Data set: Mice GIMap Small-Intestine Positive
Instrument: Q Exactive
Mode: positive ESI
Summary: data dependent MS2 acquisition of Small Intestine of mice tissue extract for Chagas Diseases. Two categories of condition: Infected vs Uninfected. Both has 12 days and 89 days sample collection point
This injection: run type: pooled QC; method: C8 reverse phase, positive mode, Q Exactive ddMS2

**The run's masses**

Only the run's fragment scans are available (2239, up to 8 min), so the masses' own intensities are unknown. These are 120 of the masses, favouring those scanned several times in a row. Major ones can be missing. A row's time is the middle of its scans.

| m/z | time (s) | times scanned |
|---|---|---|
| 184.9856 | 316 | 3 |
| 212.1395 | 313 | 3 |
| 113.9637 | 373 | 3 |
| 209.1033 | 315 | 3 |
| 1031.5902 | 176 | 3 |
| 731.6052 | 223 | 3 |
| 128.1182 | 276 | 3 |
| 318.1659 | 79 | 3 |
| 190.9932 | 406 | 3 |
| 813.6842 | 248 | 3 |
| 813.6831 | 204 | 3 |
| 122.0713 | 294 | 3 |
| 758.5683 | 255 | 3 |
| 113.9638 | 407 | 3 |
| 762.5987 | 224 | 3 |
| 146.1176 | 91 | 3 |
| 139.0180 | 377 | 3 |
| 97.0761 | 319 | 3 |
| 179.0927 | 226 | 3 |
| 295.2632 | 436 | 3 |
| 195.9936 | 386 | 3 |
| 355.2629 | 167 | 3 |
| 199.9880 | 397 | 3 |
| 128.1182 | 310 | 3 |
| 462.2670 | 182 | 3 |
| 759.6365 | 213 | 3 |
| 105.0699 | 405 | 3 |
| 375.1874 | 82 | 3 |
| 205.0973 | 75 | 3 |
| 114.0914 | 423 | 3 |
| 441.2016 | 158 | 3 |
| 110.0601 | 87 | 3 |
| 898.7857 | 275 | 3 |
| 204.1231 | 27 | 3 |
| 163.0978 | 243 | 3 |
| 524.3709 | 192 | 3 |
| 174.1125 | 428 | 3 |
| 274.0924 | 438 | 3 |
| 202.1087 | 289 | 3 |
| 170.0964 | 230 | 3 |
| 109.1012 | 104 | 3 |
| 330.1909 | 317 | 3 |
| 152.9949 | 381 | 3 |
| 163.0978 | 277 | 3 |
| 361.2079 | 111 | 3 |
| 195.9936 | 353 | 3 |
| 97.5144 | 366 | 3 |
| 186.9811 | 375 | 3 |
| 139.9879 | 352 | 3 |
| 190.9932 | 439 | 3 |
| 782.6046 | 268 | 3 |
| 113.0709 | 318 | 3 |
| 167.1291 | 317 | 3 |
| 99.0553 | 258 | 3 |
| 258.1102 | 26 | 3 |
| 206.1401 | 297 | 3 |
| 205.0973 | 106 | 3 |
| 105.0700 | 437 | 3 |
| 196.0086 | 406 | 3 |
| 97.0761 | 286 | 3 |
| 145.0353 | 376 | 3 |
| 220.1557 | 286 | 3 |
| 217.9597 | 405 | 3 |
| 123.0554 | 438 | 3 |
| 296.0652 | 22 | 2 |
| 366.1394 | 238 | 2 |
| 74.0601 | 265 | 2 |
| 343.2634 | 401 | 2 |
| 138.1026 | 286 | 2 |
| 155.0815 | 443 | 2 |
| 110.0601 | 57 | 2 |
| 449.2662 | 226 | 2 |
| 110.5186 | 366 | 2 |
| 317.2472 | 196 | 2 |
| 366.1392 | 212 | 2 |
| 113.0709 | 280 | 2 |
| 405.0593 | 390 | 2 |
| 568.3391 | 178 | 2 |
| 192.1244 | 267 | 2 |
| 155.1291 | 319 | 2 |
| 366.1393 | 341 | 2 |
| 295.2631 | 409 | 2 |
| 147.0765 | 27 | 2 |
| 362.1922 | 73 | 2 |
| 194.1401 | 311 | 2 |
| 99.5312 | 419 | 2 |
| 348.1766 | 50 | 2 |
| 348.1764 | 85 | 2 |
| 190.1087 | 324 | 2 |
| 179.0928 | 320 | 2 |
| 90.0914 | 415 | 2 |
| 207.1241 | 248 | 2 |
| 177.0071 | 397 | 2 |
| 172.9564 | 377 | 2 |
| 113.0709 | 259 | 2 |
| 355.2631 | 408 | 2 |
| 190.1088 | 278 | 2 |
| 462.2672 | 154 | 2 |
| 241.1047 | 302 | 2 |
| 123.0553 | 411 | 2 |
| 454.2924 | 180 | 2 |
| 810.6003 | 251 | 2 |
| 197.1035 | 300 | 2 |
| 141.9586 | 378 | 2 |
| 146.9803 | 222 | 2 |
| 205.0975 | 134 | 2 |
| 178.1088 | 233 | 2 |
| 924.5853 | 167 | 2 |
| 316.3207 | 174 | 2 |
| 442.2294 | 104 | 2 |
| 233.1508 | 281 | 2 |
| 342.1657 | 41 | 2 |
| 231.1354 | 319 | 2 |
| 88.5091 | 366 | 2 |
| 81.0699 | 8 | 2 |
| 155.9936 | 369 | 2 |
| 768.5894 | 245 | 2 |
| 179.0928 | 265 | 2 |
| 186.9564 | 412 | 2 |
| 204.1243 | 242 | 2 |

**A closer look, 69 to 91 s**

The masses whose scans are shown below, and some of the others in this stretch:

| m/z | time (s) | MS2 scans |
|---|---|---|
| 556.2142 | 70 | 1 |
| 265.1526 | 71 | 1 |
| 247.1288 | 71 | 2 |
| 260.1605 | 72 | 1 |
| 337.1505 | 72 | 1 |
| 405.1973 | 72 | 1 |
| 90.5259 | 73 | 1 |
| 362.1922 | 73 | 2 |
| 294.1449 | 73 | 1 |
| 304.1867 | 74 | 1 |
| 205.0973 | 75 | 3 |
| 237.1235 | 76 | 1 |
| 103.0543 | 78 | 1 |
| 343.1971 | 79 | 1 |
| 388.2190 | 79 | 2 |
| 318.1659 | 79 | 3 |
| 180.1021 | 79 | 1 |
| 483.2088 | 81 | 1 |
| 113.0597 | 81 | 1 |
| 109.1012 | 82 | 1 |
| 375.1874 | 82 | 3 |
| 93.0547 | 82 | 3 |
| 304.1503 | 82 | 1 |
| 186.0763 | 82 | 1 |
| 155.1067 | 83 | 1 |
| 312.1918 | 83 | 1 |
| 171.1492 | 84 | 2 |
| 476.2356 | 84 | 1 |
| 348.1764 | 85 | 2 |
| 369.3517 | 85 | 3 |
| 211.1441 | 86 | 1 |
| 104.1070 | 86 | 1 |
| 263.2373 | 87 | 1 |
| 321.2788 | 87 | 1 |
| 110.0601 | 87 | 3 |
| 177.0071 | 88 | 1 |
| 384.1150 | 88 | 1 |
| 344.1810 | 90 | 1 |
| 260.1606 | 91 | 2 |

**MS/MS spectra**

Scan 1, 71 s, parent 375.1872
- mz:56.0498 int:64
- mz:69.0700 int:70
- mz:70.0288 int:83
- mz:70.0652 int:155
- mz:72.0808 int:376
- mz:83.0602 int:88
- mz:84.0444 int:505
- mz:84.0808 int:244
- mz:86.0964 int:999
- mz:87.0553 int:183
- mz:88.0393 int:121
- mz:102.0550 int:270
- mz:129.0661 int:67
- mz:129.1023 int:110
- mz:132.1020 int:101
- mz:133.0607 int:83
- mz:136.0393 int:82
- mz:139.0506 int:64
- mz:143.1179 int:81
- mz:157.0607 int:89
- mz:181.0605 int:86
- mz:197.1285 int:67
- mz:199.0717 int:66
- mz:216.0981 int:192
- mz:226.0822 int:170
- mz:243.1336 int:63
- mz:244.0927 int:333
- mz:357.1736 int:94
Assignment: Tentatively Asn-Glu-Ile, CCC(C)C(NC(=O)C(CCC(=O)O)NC(=O)C(N)CC(N)=O)C(=O)O or a related isomer (C15H26N4O7, [M+H]+). Estimated probability 0.51.
Peak formulas, by exact mass:
  m/z 56.0498 C3H6N+
  m/z 69.0700 C5H9+
  m/z 70.0288 C3H4NO+
  m/z 70.0652 C4H8N+
  m/z 72.0808 C4H10N+
  m/z 83.0602 C4H7N2+
  m/z 84.0444 C4H6NO+
  m/z 84.0808 C5H10N+
  m/z 86.0964 C5H12N+
  m/z 87.0553 C3H7N2O+
  m/z 88.0393 C3H6NO2+
  m/z 102.0550 C4H8NO2+
  m/z 129.0661 C5H9N2O2+
  m/z 129.1023 C6H13N2O+
  m/z 132.1020 C6H14NO2+
  m/z 133.0607 C4H9N2O3+
  m/z 136.0393 C7H6NO2+
  m/z 139.0506 C6H7N2O2+
  m/z 143.1179 C7H15N2O+
  m/z 157.0607 C6H9N2O3+
  m/z 181.0605 C8H9N2O3+ (loss of C7H18N2O4)
  m/z 197.1285 C10H17N2O2+ (loss of C5H10N2O5)
  m/z 199.0717 C8H11N2O4+ (loss of C7H16N2O3)
  m/z 216.0981 C8H14N3O4+ (loss of C7H13NO3)
  m/z 226.0822 C9H12N3O4+ (loss of C6H15NO3)
  m/z 243.1336 C11H19N2O4+ (loss of C4H8N2O3)
  m/z 244.0927 C9H14N3O5+ (loss of C6H13NO2)

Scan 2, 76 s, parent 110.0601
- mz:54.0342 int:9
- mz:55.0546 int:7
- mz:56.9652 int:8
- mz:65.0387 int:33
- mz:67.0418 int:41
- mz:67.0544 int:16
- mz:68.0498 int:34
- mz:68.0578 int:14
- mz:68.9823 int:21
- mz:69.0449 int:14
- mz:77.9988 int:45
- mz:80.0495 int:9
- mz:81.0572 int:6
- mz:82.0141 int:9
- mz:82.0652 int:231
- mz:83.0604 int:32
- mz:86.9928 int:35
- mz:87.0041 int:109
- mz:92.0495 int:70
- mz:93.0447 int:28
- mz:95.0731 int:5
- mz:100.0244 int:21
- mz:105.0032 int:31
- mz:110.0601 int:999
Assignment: Best ion formula, uncertain: C6H8NO+. Estimated probability 0.89.
Peak formulas, by exact mass:
  m/z 65.0387 C5H5+ (loss of CH3NO)
  m/z 67.0544 C5H7+ (loss of HNCO)
  m/z 68.0498 C4H6N+ (loss of C2H2O)
  m/z 82.0652 C5H8N+ (loss of CO)
  m/z 92.0495 C6H6N+ (loss of H2O)
  m/z 110.0601 C6H8NO+ (precursor)

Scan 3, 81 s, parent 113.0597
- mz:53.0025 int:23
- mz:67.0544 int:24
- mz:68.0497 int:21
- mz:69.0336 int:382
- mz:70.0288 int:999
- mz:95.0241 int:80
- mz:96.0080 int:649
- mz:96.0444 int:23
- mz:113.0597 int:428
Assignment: Best ion formula, uncertain: C6H9O2+. May be an in-source fragment.

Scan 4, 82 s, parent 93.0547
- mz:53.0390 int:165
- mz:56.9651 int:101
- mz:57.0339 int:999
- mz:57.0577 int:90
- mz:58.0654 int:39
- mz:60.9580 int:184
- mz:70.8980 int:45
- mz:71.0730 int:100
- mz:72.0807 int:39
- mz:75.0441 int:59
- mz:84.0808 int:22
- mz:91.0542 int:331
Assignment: [M+H]+ of C3H8O3, probably Glycerol, OCC(O)CO. Estimated probability 0.75.
Possible structures for C3H8O3 [M+H]+ (probability):
  Glycerol, OCC(O)CO, p=0.75
  something else, p=0.25
Peak formulas, by exact mass:
  m/z 57.0339 C3H5O+ (loss of 2 H2O)
  m/z 75.0441 C3H7O2+ (loss of H2O)

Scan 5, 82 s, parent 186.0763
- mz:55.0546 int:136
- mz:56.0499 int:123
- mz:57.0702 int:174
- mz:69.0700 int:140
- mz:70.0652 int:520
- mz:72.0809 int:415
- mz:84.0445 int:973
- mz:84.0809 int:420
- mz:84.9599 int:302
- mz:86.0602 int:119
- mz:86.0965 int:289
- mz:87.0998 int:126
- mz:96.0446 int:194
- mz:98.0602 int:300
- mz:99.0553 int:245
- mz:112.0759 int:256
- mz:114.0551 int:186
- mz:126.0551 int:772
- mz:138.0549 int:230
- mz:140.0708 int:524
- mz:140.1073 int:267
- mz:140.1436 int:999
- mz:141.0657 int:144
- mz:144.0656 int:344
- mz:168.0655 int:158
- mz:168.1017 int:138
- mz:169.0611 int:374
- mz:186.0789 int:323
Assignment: Composition C8H12NO4+; not identified further. Estimated probability 1.00.
Possible structures (probability):
  CC(=O)NC1C2OCC(O2)C(O)C1O as [M+H-H2O]+, p=0.08
  N-Acetyl-D-Mannosamine, CC(=O)NC(C=O)C(O)C(O)C(O)CO as [M+H-2H2O]+, p=0.03
  something else, p=0.89
Peak formulas, by exact mass:
  m/z 55.0546 C4H7+ (loss of C4H5NO4)
  m/z 56.0499 C3H6N+ (loss of C5H6O4)
  m/z 57.0702 C4H9+ (loss of C4H3NO4)
  m/z 69.0700 C5H9+ (loss of C3H3NO4)
  m/z 70.0652 C4H8N+ (loss of C4H4O4)
  m/z 72.0809 C4H10N+ (loss of C4H2O4)
  m/z 84.0445 C4H6NO+ (loss of C4H6O3)
  m/z 84.0809 C5H10N+ (loss of C3H2O4)
  m/z 86.0602 C4H8NO+ (loss of C4H4O3)
  m/z 86.0965 C5H12N+ (loss of C3O4)
  m/z 96.0446 C5H6NO+ (loss of C3H6O3)
  m/z 98.0602 C5H8NO+ (loss of C3H4O3)
  m/z 112.0759 C6H10NO+ (loss of C2H2O3)
  m/z 114.0551 C5H8NO2+ (loss of C3H4O2)
  m/z 126.0551 C6H8NO2+ (loss of C2H4O2)
  m/z 138.0549 C7H8NO2+ (loss of CH4O2)
  m/z 140.0708 C7H10NO2+ (loss of CH2O2)
  m/z 144.0656 C6H10NO3+ (loss of C2H2O)
  m/z 168.0655 C8H10NO3+ (loss of H2O)

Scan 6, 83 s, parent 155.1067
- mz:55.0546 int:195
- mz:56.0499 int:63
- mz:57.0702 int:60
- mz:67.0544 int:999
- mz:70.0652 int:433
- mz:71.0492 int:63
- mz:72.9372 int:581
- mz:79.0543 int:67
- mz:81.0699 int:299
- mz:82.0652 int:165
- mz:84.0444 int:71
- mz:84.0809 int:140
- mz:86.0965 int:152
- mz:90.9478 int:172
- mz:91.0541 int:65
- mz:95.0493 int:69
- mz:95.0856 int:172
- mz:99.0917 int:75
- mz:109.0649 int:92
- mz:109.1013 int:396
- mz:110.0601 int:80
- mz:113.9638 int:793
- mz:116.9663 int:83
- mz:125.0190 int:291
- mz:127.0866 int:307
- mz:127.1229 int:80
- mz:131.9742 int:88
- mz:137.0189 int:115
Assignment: Precursor loses CH2O2 to 109.1013, C2H4O2 to 95.0856. By mass alone: 127.0866 C6H11N2O+, 110.0601 C6H8NO+, 109.1013 C8H13+, 109.0649 C7H9O+, 99.0917 C5H11N2+, 95.0856 C7H11+, 95.0493 C6H7O+, 86.0965 C5H12N+, 84.0809 C5H10N+, 84.0444 C4H6NO+, 82.0652 C5H8N+, 81.0699 C6H9+, 79.0543 C6H7+, 71.0492 C4H7O+, 67.0544 C5H7+, 57.0702 C4H9+, 55.0546 C4H7+. Often a marker: 86.0965 (leucine or isoleucine immonium); isomers are possible.

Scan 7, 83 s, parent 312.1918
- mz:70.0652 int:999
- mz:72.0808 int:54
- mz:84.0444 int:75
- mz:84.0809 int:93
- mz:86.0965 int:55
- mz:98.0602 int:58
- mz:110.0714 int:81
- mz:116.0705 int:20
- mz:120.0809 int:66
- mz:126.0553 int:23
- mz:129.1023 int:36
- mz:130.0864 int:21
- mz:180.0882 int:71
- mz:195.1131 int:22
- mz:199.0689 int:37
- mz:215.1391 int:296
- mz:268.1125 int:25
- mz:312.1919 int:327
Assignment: Ion C15H26N3O4+, likely [M+H]+ of C15H25N3O4; structure open. A better scan would help confirm this. Estimated probability 0.92.
Peak formulas, by exact mass:
  m/z 70.0652 C4H8N+
  m/z 72.0808 C4H10N+
  m/z 84.0444 C4H6NO+
  m/z 84.0809 C5H10N+
  m/z 86.0965 C5H12N+
  m/z 98.0602 C5H8NO+
  m/z 110.0714 C5H8N3+
  m/z 120.0809 C8H10N+ (loss of C7H16N2O4)
  m/z 215.1391 C10H19N2O3+ (loss of C5H7NO)
  m/z 312.1919 C15H26N3O4+ (precursor)

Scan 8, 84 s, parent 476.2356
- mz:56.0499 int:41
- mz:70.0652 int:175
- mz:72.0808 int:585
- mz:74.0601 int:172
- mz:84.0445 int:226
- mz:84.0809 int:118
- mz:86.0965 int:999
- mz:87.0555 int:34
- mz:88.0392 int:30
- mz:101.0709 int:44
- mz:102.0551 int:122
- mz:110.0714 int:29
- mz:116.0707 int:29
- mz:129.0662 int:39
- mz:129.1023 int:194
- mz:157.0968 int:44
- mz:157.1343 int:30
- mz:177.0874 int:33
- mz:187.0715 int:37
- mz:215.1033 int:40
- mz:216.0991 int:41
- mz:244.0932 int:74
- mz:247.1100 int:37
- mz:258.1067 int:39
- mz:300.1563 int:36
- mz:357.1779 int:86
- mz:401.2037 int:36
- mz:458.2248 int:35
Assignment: Ion C19H34N5O9+, likely [M+H]+ of C19H33N5O9; structure open. Estimated probability 0.88.
Peak formulas, by exact mass:
  m/z 56.0499 C3H6N+
  m/z 70.0652 C4H8N+
  m/z 72.0808 C4H10N+
  m/z 74.0601 C3H8NO+
  m/z 84.0445 C4H6NO+
  m/z 84.0809 C5H10N+
  m/z 86.0965 C5H12N+
  m/z 101.0709 C4H9N2O+
  m/z 102.0551 C4H8NO2+
  m/z 129.1023 C6H13N2O+
  m/z 157.0968 C7H13N2O2+
  m/z 215.1033 C9H15N2O4+
  m/z 244.0932 C9H14N3O5+
  m/z 357.1779 C15H25N4O6+ (loss of C4H9NO3)

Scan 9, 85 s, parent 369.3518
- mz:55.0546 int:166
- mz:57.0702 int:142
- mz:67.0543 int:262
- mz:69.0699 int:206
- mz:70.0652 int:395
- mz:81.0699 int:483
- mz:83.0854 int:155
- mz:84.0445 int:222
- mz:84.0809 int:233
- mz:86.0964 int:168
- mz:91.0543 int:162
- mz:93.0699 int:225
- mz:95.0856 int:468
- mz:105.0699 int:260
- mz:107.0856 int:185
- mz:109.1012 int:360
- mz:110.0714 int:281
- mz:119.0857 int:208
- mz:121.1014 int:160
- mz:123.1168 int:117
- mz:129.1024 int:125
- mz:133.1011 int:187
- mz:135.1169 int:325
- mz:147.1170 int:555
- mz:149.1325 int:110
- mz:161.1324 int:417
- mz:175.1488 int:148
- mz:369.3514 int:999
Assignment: By mass alone: 161.1324 C12H17+, 149.1325 C11H17+, 147.1170 C11H15+, 135.1169 C10H15+, 133.1011 C10H13+, 129.1024 C6H13N2O+, 123.1168 C9H15+, 121.1014 C9H13+, 119.0857 C9H11+, 110.0714 C5H8N3+, 109.1012 C8H13+, 107.0856 C8H11+, 105.0699 C8H9+, 95.0856 C7H11+, 93.0699 C7H9+, 91.0543 C7H7+, 86.0964 C5H12N+, 84.0809 C5H10N+, 84.0445 C4H6NO+, 83.0854 C6H11+, 81.0699 C6H9+, 70.0652 C4H8N+, 69.0699 C5H9+, 67.0543 C5H7+, 57.0702 C4H9+, 55.0546 C4H7+. Often a marker: 110.0714 (histidine immonium), 91.0543 (benzyl or tropylium), 86.0964 (leucine or isoleucine immonium); isomers are possible.

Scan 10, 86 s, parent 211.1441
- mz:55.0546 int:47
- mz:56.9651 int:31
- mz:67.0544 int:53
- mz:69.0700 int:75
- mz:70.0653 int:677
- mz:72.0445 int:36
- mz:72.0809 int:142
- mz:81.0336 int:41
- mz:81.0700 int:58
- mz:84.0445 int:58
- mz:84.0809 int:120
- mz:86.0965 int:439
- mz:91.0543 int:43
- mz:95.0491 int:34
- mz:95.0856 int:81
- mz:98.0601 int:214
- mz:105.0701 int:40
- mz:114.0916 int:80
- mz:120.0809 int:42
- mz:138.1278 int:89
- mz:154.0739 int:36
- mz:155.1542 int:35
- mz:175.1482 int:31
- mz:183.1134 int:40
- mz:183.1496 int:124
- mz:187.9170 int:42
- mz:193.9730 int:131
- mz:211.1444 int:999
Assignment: [M+H]+ of C11H18N2O2; probably Cyclo(proline-leucine), CC(C)CC1NC(=O)C2CCCN2C1=O or a near isomer. Estimated probability 0.87. Likely class: Carboxylic acids and derivatives.
Possible structures for C11H18N2O2 [M+H]+ (probability):
  Cyclo(proline-leucine), CC(C)CC1NC(=O)C2CCCN2C1=O, p=0.36
  something else, p=0.64
Peak formulas, by exact mass:
  m/z 55.0546 C4H7+ (loss of C7H12N2O2)
  m/z 67.0544 C5H7+ (loss of C6H12N2O2)
  m/z 69.0700 C5H9+ (loss of C6H10N2O2)
  m/z 70.0653 C4H8N+ (loss of C7H11NO2)
  m/z 72.0445 C3H6NO+ (loss of C8H13NO)
  m/z 72.0809 C4H10N+ (loss of C7H9NO2)
  m/z 81.0336 C5H5O+ (loss of C6H14N2O)
  m/z 81.0700 C6H9+ (loss of C5H10N2O2)
  m/z 84.0445 C4H6NO+ (loss of C7H13NO)
  m/z 84.0809 C5H10N+ (loss of C6H9NO2)
  m/z 86.0965 C5H12N+ (loss of C6H7NO2)
  m/z 91.0543 C7H7+ (loss of C4H12N2O2)
  m/z 95.0491 C6H7O+ (loss of C5H12N2O)
  m/z 95.0856 C7H11+ (loss of C4H8N2O2)
  m/z 98.0601 C5H8NO+ (loss of C6H11NO)
  m/z 105.0701 C8H9+ (loss of C3H10N2O2)
  m/z 114.0916 C6H12NO+ (loss of C5H7NO)
  m/z 120.0809 C8H10N+ (loss of C3H9NO2)
  m/z 138.1278 C9H16N+ (loss of C2H3NO2)
  m/z 155.1542 C9H19N2+ (loss of C2O2)
  m/z 183.1134 C9H15N2O2+ (loss of C2H4)
  m/z 183.1496 C10H19N2O+ (loss of CO)
  m/z 211.1444 C11H19N2O2+ (precursor)

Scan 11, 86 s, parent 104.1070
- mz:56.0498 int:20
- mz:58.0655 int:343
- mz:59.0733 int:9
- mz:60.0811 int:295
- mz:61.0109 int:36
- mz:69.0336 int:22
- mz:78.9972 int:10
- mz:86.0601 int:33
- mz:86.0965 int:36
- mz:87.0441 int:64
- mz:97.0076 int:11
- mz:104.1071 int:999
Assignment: Tentatively Choline, C[N+](C)(C)CCO or a related isomer (C5H14NO, [M]+). Estimated probability 0.66.
Possible structures for C5H14NO [M]+ (probability):
  Choline, C[N+](C)(C)CCO, p=0.46
  something else, p=0.54
Peak formulas, by exact mass:
  m/z 56.0498 C3H6N+
  m/z 58.0655 C3H8N+ (loss of C2H6O)
  m/z 60.0811 C3H10N+ (loss of C2H4O)
  m/z 86.0965 C5H12N+ (loss of H2O)
  m/z 104.1071 C5H14NO+ (precursor)

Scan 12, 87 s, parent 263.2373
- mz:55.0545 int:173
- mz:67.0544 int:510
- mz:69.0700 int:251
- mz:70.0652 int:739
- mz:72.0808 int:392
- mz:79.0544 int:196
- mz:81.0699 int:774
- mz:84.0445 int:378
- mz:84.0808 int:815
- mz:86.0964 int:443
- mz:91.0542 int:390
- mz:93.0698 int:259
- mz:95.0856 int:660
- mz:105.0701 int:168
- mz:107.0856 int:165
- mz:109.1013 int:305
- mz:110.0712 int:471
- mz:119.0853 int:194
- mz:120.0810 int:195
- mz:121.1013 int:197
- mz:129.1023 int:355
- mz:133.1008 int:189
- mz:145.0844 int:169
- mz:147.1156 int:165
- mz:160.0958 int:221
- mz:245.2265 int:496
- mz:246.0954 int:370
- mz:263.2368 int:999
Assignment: Precursor loses H2O to 245.2265. By mass alone: 133.1008 C10H13+, 121.1013 C9H13+, 119.0853 C9H11+, 109.1013 C8H13+, 107.0856 C8H11+, 105.0701 C8H9+, 95.0856 C7H11+, 93.0698 C7H9+, 91.0542 C7H7+, 81.0699 C6H9+, 79.0544 C6H7+, 69.0700 C5H9+, 67.0544 C5H7+, 55.0545 C4H7+. Often a marker: 91.0542 (benzyl or tropylium); isomers are possible.

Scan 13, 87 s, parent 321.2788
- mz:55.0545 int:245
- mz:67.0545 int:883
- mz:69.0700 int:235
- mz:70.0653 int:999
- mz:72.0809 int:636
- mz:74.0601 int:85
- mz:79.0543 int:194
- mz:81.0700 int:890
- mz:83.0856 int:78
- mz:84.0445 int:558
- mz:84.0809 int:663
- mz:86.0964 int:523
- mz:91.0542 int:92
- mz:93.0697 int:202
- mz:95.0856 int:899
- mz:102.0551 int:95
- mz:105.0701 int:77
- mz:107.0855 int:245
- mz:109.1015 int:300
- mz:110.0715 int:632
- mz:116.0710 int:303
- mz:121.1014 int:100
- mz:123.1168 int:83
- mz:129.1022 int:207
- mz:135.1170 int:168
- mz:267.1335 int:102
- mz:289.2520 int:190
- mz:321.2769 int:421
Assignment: Precursor loses CH4O to 289.2520. By mass alone: 135.1170 C10H15+, 123.1168 C9H15+, 121.1014 C9H13+, 116.0710 C5H10NO2+, 110.0715 C5H8N3+, 109.1015 C8H13+, 107.0855 C8H11+, 105.0701 C8H9+, 102.0551 C4H8NO2+, 95.0856 C7H11+, 93.0697 C7H9+, 91.0542 C7H7+, 86.0964 C5H12N+, 84.0809 C5H10N+, 84.0445 C4H6NO+, 83.0856 C6H11+, 81.0700 C6H9+, 79.0543 C6H7+, 74.0601 C3H8NO+, 72.0809 C4H10N+, 70.0653 C4H8N+, 69.0700 C5H9+, 67.0545 C5H7+, 55.0545 C4H7+. Often a marker: 110.0715 (histidine immonium), 86.0964 (leucine or isoleucine immonium), 84.0809 (lysine or pipecolate immonium); isomers are possible.

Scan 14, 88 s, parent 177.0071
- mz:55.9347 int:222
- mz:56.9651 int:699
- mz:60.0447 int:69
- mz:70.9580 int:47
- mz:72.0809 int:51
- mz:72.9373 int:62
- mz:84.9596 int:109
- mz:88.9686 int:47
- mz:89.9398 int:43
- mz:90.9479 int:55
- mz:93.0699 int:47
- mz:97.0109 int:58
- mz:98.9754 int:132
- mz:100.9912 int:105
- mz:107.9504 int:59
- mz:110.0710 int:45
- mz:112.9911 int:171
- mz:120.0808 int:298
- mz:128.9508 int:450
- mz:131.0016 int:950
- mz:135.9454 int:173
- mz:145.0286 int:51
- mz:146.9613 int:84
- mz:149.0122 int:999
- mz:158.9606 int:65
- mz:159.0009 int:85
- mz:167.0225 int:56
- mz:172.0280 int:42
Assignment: Reads as inorganic or metal-containing ion. Estimated probability 0.80.

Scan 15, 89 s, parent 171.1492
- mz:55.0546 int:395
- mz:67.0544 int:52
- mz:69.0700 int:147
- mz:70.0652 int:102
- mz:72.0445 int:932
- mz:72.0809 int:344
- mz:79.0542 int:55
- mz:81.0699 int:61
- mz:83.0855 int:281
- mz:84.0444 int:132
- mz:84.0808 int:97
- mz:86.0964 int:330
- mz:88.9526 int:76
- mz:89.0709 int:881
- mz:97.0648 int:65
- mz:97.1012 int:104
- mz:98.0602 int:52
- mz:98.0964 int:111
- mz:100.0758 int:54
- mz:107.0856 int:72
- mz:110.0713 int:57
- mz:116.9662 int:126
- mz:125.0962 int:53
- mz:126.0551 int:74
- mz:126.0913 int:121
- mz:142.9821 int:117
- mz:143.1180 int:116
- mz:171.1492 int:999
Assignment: Ion C9H19N2O+, likely [M+H]+ of C9H18N2O; structure open. Estimated probability 0.89.
Possible structures for C9H18N2O [M+H]+ (probability):
  3-Cyclohexyl-1,1-dimethylurea, CN(C)C(=O)NC1CCCCC1, p=0.20
  something else, p=0.80
Peak formulas, by exact mass:
  m/z 55.0546 C4H7+ (loss of C5H12N2O)
  m/z 67.0544 C5H7+ (loss of C4H12N2O)
  m/z 69.0700 C5H9+ (loss of C4H10N2O)
  m/z 70.0652 C4H8N+ (loss of C5H11NO)
  m/z 72.0445 C3H6NO+ (loss of C6H13N)
  m/z 72.0809 C4H10N+ (loss of C5H9NO)
  m/z 79.0542 C6H7+
  m/z 81.0699 C6H9+ (loss of C3H10N2O)
  m/z 83.0855 C6H11+ (loss of C3H8N2O)
  m/z 84.0444 C4H6NO+ (loss of C5H13N)
  m/z 84.0808 C5H10N+ (loss of C4H9NO)
  m/z 86.0964 C5H12N+ (loss of C4H7NO)
  m/z 89.0709 C3H9N2O+ (loss of C6H10)
  m/z 97.0648 C6H9O+ (loss of C3H10N2)
  m/z 97.1012 C7H13+ (loss of C2H6N2O)
  m/z 98.0602 C5H8NO+ (loss of C4H11N)
  m/z 98.0964 C6H12N+ (loss of C3H7NO)
  m/z 100.0758 C5H10NO+ (loss of C4H9N)
  m/z 107.0856 C8H11+
  m/z 125.0962 C8H13O+ (loss of CH6N2)
  m/z 126.0913 C7H12NO+ (loss of C2H7N)
  m/z 143.1180 C7H15N2O+ (loss of C2H4)
  m/z 171.1492 C9H19N2O+ (precursor)

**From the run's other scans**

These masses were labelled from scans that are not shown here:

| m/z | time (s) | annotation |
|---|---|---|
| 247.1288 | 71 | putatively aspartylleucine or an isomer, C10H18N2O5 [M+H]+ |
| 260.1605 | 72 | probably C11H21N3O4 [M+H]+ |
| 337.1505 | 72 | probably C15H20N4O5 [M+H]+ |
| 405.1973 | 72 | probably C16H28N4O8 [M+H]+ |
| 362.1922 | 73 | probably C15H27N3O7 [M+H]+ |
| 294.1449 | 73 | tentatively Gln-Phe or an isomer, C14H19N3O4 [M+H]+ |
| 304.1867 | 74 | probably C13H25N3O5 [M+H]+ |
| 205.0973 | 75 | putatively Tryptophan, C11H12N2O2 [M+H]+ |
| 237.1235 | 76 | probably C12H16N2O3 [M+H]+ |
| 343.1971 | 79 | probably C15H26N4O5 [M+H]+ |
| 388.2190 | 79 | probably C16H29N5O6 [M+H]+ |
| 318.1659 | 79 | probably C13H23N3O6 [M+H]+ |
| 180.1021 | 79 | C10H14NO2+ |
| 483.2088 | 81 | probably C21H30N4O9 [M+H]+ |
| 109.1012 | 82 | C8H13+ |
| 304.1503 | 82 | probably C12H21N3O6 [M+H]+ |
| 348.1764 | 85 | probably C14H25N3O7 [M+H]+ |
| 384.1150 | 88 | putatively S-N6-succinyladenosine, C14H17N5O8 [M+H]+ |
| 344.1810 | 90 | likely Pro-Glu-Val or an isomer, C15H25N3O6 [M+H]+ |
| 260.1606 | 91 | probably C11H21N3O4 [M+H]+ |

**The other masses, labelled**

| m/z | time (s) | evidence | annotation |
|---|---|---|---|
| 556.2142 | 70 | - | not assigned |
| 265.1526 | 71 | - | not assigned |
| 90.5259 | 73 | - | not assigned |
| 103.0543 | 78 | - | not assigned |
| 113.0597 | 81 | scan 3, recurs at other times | tentatively C6H9O2+ (perhaps background, or a peak's tail) |
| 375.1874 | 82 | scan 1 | tentatively Asn-Glu-Ile or an isomer, C15H26N4O7 [M+H]+ |
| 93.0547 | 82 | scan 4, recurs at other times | likely Glycerol, C3H8O3 [M+H]+ (perhaps background, or a peak's tail) |
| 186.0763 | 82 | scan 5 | C8H12NO4+ |
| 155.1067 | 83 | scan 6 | not assigned |
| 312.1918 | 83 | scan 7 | probably C15H25N3O4 [M+H]+ |
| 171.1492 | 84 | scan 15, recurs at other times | probably C9H18N2O [M+H]+ (perhaps background, or a peak's tail) |
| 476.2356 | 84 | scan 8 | probably C19H33N5O9 [M+H]+ |
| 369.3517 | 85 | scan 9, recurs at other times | not assigned (perhaps background, or a peak's tail) |
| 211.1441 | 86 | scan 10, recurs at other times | likely Cyclo(proline-leucine) or an isomer, C11H18N2O2 [M+H]+ (perhaps background, or a peak's tail) |
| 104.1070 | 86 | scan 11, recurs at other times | tentatively Choline or an isomer, C5H14NO [M]+ (perhaps background, or a peak's tail) |
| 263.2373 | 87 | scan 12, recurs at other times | not assigned (perhaps background, or a peak's tail) |
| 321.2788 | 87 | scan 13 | not assigned |
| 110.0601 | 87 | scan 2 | tentatively C6H8NO+ |
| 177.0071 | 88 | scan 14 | probably an inorganic or metal-containing ion |